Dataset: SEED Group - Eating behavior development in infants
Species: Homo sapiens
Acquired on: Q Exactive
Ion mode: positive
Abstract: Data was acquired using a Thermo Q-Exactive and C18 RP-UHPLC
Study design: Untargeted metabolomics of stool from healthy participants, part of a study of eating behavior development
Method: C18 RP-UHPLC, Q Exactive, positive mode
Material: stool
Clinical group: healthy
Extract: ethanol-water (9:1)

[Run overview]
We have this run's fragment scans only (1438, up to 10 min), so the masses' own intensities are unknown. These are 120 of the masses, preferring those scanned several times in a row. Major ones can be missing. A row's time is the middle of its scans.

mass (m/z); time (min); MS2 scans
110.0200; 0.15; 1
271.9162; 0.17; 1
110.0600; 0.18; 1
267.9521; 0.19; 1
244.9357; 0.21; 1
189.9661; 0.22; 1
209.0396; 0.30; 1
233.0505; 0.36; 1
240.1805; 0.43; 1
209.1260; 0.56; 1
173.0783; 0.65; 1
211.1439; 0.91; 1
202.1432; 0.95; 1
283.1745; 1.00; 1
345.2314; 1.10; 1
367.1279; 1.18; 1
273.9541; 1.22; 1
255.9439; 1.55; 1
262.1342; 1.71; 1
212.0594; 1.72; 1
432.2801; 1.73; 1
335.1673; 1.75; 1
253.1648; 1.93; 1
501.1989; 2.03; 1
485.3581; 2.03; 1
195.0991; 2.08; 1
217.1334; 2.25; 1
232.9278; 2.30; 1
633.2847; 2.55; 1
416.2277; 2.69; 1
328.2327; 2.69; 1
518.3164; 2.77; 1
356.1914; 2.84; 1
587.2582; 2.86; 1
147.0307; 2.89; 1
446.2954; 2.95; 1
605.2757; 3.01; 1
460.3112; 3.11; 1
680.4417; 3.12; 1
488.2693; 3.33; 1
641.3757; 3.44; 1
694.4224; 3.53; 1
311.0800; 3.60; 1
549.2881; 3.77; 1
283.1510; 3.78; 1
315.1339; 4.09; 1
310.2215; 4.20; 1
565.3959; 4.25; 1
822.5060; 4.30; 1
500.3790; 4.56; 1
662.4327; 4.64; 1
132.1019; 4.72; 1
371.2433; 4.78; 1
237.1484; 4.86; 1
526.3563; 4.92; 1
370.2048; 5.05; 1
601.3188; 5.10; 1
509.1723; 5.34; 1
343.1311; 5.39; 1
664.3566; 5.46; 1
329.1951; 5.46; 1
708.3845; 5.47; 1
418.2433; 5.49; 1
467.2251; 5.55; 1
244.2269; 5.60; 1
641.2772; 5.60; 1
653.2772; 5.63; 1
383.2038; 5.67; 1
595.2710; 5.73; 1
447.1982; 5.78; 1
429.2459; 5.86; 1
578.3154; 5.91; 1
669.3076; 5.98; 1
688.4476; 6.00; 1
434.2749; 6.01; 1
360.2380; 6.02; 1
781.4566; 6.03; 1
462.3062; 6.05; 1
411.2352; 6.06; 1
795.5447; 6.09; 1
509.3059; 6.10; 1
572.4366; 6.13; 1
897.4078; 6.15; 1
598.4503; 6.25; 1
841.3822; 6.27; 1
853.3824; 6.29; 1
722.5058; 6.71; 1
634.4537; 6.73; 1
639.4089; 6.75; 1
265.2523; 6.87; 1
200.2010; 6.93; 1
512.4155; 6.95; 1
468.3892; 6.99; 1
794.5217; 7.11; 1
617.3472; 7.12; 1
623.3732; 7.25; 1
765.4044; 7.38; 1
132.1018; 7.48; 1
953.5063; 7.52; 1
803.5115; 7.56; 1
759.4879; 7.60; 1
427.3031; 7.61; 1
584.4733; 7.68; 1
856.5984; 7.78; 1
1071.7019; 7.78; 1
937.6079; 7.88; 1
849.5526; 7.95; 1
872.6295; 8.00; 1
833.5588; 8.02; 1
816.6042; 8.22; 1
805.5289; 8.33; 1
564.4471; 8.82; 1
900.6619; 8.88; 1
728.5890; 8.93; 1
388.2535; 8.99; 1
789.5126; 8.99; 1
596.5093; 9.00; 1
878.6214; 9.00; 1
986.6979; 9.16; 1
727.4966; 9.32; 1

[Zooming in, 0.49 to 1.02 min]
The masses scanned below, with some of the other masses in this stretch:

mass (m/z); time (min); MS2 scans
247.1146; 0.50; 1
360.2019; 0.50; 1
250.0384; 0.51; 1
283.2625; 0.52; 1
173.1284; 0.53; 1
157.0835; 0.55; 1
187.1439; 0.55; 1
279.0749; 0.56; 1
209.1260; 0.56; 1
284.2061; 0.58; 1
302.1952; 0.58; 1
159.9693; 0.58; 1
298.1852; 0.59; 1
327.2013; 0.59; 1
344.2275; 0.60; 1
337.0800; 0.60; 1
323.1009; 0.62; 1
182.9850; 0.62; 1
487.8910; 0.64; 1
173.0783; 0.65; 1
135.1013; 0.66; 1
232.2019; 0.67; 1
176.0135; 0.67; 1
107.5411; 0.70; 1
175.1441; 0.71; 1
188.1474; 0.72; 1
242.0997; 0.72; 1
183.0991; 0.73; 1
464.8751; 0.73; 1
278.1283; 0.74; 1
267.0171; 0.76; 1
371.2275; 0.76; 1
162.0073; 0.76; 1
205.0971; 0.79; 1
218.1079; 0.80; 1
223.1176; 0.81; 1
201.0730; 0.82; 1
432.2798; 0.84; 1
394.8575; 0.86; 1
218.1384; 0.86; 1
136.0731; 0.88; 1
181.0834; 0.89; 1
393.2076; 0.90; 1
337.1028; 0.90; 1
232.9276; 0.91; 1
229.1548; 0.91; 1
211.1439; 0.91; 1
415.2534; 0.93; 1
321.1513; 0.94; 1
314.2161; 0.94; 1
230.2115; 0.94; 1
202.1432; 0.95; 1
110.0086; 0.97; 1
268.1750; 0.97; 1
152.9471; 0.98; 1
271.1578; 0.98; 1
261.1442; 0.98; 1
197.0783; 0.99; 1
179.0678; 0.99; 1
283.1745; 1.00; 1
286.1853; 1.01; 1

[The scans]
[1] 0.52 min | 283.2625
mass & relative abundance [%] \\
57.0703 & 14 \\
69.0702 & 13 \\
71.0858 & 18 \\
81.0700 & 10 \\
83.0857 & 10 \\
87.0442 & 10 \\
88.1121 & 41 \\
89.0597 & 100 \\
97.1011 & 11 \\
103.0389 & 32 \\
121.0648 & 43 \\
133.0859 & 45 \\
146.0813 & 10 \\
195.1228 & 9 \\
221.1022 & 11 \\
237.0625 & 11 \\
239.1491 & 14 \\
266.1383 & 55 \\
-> Best ion formula, uncertain: C18H35O2+.

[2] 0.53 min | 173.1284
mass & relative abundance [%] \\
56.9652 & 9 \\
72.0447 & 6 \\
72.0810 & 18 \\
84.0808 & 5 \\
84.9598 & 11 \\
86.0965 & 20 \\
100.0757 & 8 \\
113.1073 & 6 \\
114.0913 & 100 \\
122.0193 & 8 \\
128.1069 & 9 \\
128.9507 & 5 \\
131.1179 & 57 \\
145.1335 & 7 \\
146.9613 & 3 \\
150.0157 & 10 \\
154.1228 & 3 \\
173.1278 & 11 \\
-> Peaks explained: 131.1179 C6H15N2O+, 114.0913 C6H12NO+, 86.0965 C5H12N+. Ion C8H17N2O2+, likely [M+H]+ of C8H16N2O2; structure open. (p = 0.95) Class: Carboxylic acids and derivatives.

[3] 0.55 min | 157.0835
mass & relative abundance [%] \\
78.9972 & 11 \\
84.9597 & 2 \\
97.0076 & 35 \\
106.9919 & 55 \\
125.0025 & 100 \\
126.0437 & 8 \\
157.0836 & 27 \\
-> Best ion formula, uncertain: C6H14NaO3+. A better scan would help confirm this. Much of the strong signal is not assigned to this ion.

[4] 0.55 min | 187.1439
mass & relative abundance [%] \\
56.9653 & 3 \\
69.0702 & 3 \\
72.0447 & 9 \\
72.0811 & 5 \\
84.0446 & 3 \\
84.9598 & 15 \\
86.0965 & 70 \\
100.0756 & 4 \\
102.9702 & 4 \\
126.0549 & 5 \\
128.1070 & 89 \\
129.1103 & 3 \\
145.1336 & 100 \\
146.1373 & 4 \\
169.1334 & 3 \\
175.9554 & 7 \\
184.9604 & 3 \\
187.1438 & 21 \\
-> Putatively N-(5-acetamidopentyl)acetamide (C9H18N2O2, [M+H]+): CC(=O)NCCCCCNC(C)=O No standard was run, so an isomer is possible. Belongs to Carboxylic acids and derivatives.

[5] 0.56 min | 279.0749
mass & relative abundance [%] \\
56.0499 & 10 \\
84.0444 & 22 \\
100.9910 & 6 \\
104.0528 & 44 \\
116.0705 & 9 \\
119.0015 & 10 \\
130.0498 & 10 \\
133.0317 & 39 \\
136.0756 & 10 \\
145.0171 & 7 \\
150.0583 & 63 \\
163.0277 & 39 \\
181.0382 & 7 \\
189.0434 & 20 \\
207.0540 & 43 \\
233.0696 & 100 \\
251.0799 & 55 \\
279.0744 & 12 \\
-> Neutral losses: CO to 251.0799, CH2O2 to 233.0696. Low-mass fragments fit 136.0756 C8H10NO+, 130.0498 C5H8NO3+, 116.0705 C5H10NO2+, 84.0444 C4H6NO+, 56.0499 C3H6N+. Commonly read as 84.0444 (glutamate or glutamine fragment), though other structures fit.

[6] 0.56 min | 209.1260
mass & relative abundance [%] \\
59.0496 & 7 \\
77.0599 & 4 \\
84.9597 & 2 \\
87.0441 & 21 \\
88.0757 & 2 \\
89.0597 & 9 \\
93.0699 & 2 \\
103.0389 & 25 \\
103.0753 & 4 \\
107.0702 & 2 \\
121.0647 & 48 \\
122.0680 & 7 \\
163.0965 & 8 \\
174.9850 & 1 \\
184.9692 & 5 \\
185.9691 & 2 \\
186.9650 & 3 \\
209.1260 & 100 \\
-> Appears at about the same time as scan 4, and the two masses fit one molecule, C9H18N2O2, as [M+H]+ there and [M+Na]+ here. [M+Na]+ of C9H18N2O2, probably N-(5-acetamidopentyl)acetamide, CC(=O)NCCCCCNC(C)=O. (p = 0.71) Class: Carboxylic acids and derivatives. Another ion of the same compound would help confirm this.

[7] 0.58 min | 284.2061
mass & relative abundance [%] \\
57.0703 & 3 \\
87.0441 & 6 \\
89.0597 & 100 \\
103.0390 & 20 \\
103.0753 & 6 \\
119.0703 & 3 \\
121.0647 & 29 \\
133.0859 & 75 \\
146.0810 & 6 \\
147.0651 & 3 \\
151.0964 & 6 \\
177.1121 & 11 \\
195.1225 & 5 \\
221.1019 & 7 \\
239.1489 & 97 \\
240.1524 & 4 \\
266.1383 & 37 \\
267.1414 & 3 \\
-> Neutral losses: C2H7N to 239.1489. Tentatively 3,6,9,12,15-Pentaoxaheptadecan-1-ol, CCOCCOCCOCCOCCOCCO (C12H26O6, [M+NH4]+). (p = 0.52). Class: Organooxygen compounds.
Chance of each structure for C12H26O6 [M+NH4]+:
  3,6,9,12,15-Pentaoxaheptadecan-1-ol, CCOCCOCCOCCOCCOCCO, p=0.52
  none of these, p=0.48

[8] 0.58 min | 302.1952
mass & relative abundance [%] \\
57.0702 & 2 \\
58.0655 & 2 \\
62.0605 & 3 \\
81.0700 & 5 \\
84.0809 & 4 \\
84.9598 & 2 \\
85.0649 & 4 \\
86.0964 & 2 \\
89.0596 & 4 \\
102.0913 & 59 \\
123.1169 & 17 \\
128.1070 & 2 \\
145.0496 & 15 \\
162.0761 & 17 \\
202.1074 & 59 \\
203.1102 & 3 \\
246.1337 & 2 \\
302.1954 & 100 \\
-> Tentatively CC1(C)CC(O)CC(C)(C)N1CCOC(=O)CCC(=O)O (C15H27NO5, [M+H]+). (p = 0.58).
Chance of each structure for C15H27NO5 [M+H]+:
  CC1(C)CC(O)CC(C)(C)N1CCOC(=O)CCC(=O)O, p=0.58
  CC1(C)CC(OC(=O)CCC(=O)O)CC(C)(C)N1CCO, p=0.05
  none of these, p=0.37

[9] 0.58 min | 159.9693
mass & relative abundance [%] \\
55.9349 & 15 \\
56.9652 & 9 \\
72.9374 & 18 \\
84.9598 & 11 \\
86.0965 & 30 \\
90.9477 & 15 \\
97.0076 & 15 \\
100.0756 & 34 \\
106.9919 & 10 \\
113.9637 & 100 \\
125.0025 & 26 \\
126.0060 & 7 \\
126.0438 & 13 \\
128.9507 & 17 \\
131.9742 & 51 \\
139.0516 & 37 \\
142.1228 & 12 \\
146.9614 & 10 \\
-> Reads as iron adduct ion (FeC3H6NO3+). A better scan would help confirm this. (p = 0.95)

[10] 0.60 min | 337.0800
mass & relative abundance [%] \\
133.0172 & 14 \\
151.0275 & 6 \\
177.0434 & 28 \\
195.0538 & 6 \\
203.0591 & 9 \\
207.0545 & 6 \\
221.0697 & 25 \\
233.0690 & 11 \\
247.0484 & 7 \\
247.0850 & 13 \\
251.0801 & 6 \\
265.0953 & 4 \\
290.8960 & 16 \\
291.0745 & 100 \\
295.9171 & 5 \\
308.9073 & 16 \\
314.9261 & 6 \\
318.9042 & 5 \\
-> Reads as metal adduct ion. (p = 0.57)

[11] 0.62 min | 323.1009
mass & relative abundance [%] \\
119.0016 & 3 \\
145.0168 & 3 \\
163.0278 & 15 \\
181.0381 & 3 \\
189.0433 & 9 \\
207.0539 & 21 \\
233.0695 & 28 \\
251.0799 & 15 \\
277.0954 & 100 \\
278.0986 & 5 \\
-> Reads as metal adduct ion. (p = 0.51)

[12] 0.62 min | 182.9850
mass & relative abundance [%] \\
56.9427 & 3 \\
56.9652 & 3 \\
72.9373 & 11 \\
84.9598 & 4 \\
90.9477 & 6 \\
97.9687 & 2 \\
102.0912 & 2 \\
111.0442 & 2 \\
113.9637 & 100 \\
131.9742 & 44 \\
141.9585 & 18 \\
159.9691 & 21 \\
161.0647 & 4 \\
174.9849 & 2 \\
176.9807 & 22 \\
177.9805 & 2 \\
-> Reads as inorganic or metal-containing ion. (p = 0.80)

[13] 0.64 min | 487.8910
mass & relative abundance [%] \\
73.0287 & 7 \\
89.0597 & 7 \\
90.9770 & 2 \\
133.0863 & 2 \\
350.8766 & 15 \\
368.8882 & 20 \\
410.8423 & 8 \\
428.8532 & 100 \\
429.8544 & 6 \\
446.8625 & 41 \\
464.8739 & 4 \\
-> Reads as inorganic or metal-containing ion. (p = 0.80)

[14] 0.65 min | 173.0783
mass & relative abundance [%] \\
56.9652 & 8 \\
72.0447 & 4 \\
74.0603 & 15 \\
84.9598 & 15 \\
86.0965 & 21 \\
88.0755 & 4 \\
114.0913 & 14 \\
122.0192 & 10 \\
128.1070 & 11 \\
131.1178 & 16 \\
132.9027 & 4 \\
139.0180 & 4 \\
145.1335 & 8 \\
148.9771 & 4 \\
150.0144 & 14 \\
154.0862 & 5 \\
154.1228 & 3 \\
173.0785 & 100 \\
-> Not annotated.

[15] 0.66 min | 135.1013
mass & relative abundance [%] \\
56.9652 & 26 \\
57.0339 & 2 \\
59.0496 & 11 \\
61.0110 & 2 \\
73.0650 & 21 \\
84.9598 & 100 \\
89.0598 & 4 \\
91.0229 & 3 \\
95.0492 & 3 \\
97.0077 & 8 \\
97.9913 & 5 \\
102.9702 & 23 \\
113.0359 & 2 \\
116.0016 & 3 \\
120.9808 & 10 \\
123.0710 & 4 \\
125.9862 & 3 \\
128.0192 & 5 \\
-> Assigned product ions: 73.0650 C4H9O+, 59.0496 C3H7O+. Ion formula C6H15O3+; adduct and structure open. Much of the strong signal is not assigned to this ion.

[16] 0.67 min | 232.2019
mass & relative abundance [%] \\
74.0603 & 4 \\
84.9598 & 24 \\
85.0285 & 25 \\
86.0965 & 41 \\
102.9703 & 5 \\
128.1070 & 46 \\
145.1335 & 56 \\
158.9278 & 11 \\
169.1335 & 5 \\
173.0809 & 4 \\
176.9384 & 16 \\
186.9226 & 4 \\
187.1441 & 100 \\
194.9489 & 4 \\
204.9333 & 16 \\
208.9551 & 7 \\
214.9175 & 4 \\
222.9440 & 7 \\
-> Neutral losses: C2H7N to 187.1441. Fragments: 187.1441 C9H19N2O2+, 145.1335 C7H17N2O+. Ion C11H26N3O2+, likely [M+NH4]+ of C11H22N2O2; structure open. (p = 0.85) Class: Carboxylic acids and derivatives.

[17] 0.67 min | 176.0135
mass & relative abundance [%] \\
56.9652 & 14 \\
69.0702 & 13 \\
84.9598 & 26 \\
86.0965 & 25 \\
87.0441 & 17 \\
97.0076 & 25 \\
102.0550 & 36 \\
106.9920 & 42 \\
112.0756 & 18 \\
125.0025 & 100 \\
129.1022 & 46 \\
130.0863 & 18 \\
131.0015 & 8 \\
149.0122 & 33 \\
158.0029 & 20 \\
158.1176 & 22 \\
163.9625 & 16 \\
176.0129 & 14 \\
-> Reads as calcium adduct ion (CaC6H6N3O+). (p = 0.83)

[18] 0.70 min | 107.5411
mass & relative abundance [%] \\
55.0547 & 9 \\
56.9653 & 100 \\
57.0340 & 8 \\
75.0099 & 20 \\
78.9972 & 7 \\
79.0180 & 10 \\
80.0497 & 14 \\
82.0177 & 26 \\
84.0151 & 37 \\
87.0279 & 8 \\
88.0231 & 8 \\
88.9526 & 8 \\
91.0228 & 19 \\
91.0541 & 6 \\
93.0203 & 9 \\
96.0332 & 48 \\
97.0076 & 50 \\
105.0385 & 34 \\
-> Not annotated.

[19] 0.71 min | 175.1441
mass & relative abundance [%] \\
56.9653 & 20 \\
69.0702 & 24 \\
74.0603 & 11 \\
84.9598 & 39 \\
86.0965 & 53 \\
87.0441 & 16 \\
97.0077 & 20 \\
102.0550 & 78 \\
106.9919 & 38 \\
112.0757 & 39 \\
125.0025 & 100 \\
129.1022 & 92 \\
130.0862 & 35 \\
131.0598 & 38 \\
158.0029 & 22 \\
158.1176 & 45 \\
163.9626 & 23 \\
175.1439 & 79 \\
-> Neutral losses: NH3 to 158.1176, C2H7N to 130.0862, C2H6O to 129.1022. Ion formula C8H19N2O2+; adduct and structure open. (p = 1.00)

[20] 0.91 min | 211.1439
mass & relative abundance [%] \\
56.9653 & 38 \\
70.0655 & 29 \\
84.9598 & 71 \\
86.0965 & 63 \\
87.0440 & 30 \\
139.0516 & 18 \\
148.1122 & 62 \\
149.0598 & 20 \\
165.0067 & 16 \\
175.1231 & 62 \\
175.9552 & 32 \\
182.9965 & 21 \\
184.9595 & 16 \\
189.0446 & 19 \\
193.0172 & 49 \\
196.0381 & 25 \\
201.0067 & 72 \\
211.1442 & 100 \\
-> Neutral losses: 2 H2O to 175.1231. Ion formula C11H19N2O2+; adduct and structure open.

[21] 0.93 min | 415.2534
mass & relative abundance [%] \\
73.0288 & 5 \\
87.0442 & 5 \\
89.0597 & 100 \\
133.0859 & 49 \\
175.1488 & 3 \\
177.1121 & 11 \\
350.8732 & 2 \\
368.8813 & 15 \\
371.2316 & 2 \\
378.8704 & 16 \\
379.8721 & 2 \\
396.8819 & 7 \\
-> Fragment formulas: 177.1121 C8H17O4+, 89.0597 C4H9O2+, 73.0288 C3H5O2+. Likely Nonaethylene glycol, OCCOCCOCCOCCOCCOCCOCCOCCOCCO or a close isomer (C18H38O10, [M+H]+). (p = 0.78). Class: Organooxygen compounds.
Chance of each structure for C18H38O10 [M+H]+:
  Nonaethylene glycol, OCCOCCOCCOCCOCCOCCOCCOCCOCCO, p=0.43
  none of these, p=0.57

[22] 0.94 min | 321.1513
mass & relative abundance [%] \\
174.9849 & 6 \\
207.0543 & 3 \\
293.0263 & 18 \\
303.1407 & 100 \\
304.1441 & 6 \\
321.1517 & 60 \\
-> Neutral losses: H2O to 303.1407. Best ion formula, uncertain: C12H26NaO8+. A better scan would help confirm this. (p = 0.77)

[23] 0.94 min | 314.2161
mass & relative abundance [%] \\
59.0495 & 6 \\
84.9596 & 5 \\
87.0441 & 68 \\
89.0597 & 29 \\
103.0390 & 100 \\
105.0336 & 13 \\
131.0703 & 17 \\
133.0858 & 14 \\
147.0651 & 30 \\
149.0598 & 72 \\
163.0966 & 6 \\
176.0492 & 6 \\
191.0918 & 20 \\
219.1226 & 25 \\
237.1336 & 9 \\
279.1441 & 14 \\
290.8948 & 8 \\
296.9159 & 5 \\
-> Reads as magnesium adduct ion (MgC13H30N4O3+). (p = 0.52)

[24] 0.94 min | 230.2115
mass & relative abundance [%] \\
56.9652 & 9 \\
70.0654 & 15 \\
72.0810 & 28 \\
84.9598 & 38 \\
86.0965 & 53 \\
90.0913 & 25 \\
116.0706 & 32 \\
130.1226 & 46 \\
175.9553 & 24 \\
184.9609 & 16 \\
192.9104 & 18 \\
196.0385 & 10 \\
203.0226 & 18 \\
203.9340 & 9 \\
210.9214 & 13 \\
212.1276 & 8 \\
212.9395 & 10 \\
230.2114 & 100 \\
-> Assigned product ions: 130.1226 C7H16NO+, 116.0706 C5H10NO2+, 86.0965 C5H12N+, 72.0810 C4H10N+. Ion C13H28NO2+, likely [M+H]+ of C13H27NO2; structure open.

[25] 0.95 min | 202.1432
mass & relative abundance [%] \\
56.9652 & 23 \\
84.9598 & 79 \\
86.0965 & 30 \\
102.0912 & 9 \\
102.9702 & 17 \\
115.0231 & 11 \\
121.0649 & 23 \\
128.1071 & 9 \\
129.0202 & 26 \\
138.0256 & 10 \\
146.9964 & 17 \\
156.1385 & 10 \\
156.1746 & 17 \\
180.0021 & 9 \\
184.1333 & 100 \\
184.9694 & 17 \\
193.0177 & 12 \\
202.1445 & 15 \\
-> Neutral losses: H2O to 184.1333, CH2O2 to 156.1385. Ion C10H20NO3+, likely [M+H]+ of C10H19NO3; structure open. Much of the strong signal is not assigned to this ion.

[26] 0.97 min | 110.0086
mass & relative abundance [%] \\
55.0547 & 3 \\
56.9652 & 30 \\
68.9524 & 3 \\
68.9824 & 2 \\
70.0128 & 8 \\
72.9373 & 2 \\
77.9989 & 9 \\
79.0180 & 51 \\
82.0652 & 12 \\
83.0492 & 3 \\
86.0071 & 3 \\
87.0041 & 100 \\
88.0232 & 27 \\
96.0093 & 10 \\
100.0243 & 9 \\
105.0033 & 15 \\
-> Reads as magnesium adduct ion (MgC3H4NO2+). A better scan would help confirm this. (p = 0.92)

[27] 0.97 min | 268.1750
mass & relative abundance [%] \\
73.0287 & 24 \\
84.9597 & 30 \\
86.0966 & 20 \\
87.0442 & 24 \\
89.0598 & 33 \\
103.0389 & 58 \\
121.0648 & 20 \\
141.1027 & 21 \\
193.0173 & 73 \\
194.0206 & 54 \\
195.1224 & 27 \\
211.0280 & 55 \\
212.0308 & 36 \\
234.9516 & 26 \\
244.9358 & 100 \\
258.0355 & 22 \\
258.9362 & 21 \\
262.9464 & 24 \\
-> Best ion formula, uncertain: C11H26NO6+. This spectrum alone may not be enough to confirm it. Much of the strong signal is not assigned to this ion.

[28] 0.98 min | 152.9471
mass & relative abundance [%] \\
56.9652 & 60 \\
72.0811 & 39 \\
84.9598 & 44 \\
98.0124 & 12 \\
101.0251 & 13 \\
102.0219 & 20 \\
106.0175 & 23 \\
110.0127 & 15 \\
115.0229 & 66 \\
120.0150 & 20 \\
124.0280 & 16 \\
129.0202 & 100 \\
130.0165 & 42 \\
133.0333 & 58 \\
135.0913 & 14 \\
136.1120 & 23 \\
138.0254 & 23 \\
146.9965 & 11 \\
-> Unknown.

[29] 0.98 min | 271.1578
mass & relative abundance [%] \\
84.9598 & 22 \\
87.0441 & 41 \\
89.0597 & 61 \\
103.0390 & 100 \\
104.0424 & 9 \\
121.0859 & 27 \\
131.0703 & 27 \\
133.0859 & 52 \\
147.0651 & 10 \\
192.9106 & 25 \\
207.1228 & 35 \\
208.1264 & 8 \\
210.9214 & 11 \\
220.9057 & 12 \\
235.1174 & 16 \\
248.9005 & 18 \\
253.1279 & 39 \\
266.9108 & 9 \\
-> Low-mass fragments fit 121.0859 C5H13O3+.

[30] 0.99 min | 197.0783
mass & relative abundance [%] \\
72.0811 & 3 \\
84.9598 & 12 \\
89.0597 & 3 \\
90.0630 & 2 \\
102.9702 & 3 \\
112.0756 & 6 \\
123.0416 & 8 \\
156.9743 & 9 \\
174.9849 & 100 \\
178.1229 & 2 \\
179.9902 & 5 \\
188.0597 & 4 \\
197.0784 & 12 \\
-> Best ion formula, uncertain: C8H14NaO4+. This spectrum alone may not be enough to confirm it. Much of the strong signal is not assigned to this ion.

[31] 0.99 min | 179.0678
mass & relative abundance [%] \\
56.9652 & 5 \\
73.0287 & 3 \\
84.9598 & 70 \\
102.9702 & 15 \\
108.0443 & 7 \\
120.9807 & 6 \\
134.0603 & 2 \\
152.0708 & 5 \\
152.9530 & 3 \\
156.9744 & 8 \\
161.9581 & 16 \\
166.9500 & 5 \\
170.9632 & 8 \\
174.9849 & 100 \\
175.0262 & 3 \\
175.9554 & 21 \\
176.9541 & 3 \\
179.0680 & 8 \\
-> Best ion formula, uncertain: C8H12NaO3+. Another ion of the same compound would help confirm this. Much of the strong signal is not assigned to this ion.

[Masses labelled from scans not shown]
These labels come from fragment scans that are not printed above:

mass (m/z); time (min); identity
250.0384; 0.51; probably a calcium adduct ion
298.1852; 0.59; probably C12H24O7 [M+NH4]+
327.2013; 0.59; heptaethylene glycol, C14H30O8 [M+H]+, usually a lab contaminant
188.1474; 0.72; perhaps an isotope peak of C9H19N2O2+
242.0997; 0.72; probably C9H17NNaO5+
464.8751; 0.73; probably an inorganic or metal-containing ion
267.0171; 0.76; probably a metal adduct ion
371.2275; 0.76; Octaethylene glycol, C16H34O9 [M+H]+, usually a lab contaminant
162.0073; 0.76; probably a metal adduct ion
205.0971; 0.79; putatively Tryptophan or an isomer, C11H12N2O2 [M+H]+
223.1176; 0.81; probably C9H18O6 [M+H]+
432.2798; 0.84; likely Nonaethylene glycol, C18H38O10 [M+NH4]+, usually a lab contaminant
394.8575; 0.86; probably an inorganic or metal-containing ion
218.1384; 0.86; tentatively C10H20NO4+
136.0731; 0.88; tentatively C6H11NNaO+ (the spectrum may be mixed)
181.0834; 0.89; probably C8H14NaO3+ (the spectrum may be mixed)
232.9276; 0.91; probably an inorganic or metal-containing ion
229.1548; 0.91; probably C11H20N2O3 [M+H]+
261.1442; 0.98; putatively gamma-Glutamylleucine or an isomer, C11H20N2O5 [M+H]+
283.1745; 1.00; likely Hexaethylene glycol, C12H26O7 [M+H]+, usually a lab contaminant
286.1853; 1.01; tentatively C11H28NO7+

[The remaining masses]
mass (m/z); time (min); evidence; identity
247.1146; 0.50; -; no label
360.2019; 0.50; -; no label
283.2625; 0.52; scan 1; tentatively C18H35O2+
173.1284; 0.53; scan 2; probably C8H16N2O2 [M+H]+
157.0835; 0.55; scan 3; tentatively C6H14NaO3+ (the spectrum may be mixed)
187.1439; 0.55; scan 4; putatively N-(5-acetamidopentyl)acetamide, C9H18N2O2 [M+H]+
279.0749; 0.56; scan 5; no label
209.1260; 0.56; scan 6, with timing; probably [M+Na]+ of the molecule that gives 187.1439 (putatively N-(5-acetamidopentyl)acetamide)
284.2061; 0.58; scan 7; tentatively 3,6,9,12,15-Pentaoxaheptadecan-1-ol, C12H26O6 [M+NH4]+, usually a lab contaminant
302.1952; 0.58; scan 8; tentatively CC1(C)CC(O)CC(C)(C)N1CCOC(=O)CCC(=O)O, C15H27NO5 [M+H]+, usually a lab contaminant
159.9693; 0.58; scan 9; probably an iron adduct ion
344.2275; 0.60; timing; probably [M+NH4]+ of the molecule that gives 327.2013 (heptaethylene glycol), usually a lab contaminant
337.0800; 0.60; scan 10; probably a metal adduct ion
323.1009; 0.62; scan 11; probably a metal adduct ion
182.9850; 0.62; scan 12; probably an inorganic or metal-containing ion
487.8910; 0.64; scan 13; probably an inorganic or metal-containing ion
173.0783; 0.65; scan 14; no label
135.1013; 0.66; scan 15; probably C6H15O3+ (the spectrum may be mixed)
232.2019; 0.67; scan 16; probably C11H22N2O2 [M+NH4]+
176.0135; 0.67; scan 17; probably a calcium adduct ion
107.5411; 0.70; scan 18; no label
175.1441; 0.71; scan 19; C8H19N2O2+
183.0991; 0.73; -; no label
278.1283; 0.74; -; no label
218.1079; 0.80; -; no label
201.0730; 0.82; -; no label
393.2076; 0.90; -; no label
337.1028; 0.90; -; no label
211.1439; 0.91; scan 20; probably C11H19N2O2+
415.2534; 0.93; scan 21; likely Nonaethylene glycol or an isomer, C18H38O10 [M+H]+, usually a lab contaminant
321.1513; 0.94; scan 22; tentatively C12H26NaO8+
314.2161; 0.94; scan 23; probably a magnesium adduct ion
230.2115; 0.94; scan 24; probably C13H27NO2 [M+H]+
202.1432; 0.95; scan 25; probably C10H19NO3 [M+H]+ (the spectrum may be mixed)
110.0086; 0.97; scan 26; probably a magnesium adduct ion
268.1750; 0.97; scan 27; tentatively C11H26NO6+ (the spectrum may be mixed)
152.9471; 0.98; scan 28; no label
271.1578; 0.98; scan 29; no label
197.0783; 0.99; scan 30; tentatively C8H14NaO4+ (the spectrum may be mixed)
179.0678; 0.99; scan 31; tentatively C8H12NaO3+ (the spectrum may be mixed)

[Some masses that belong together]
- At 0.55 min, 2 masses probably come from one molecule, putatively N-(5-acetamidopentyl)acetamide (C9H18N2O2): 187.1439 [M+H]+ and 209.1260 [M+Na]+.
- At 0.59 min, 2 masses probably come from one molecule, heptaethylene glycol (C14H30O8), usually a lab contaminant: 327.2013 [M+H]+ and 344.2275 [M+NH4]+.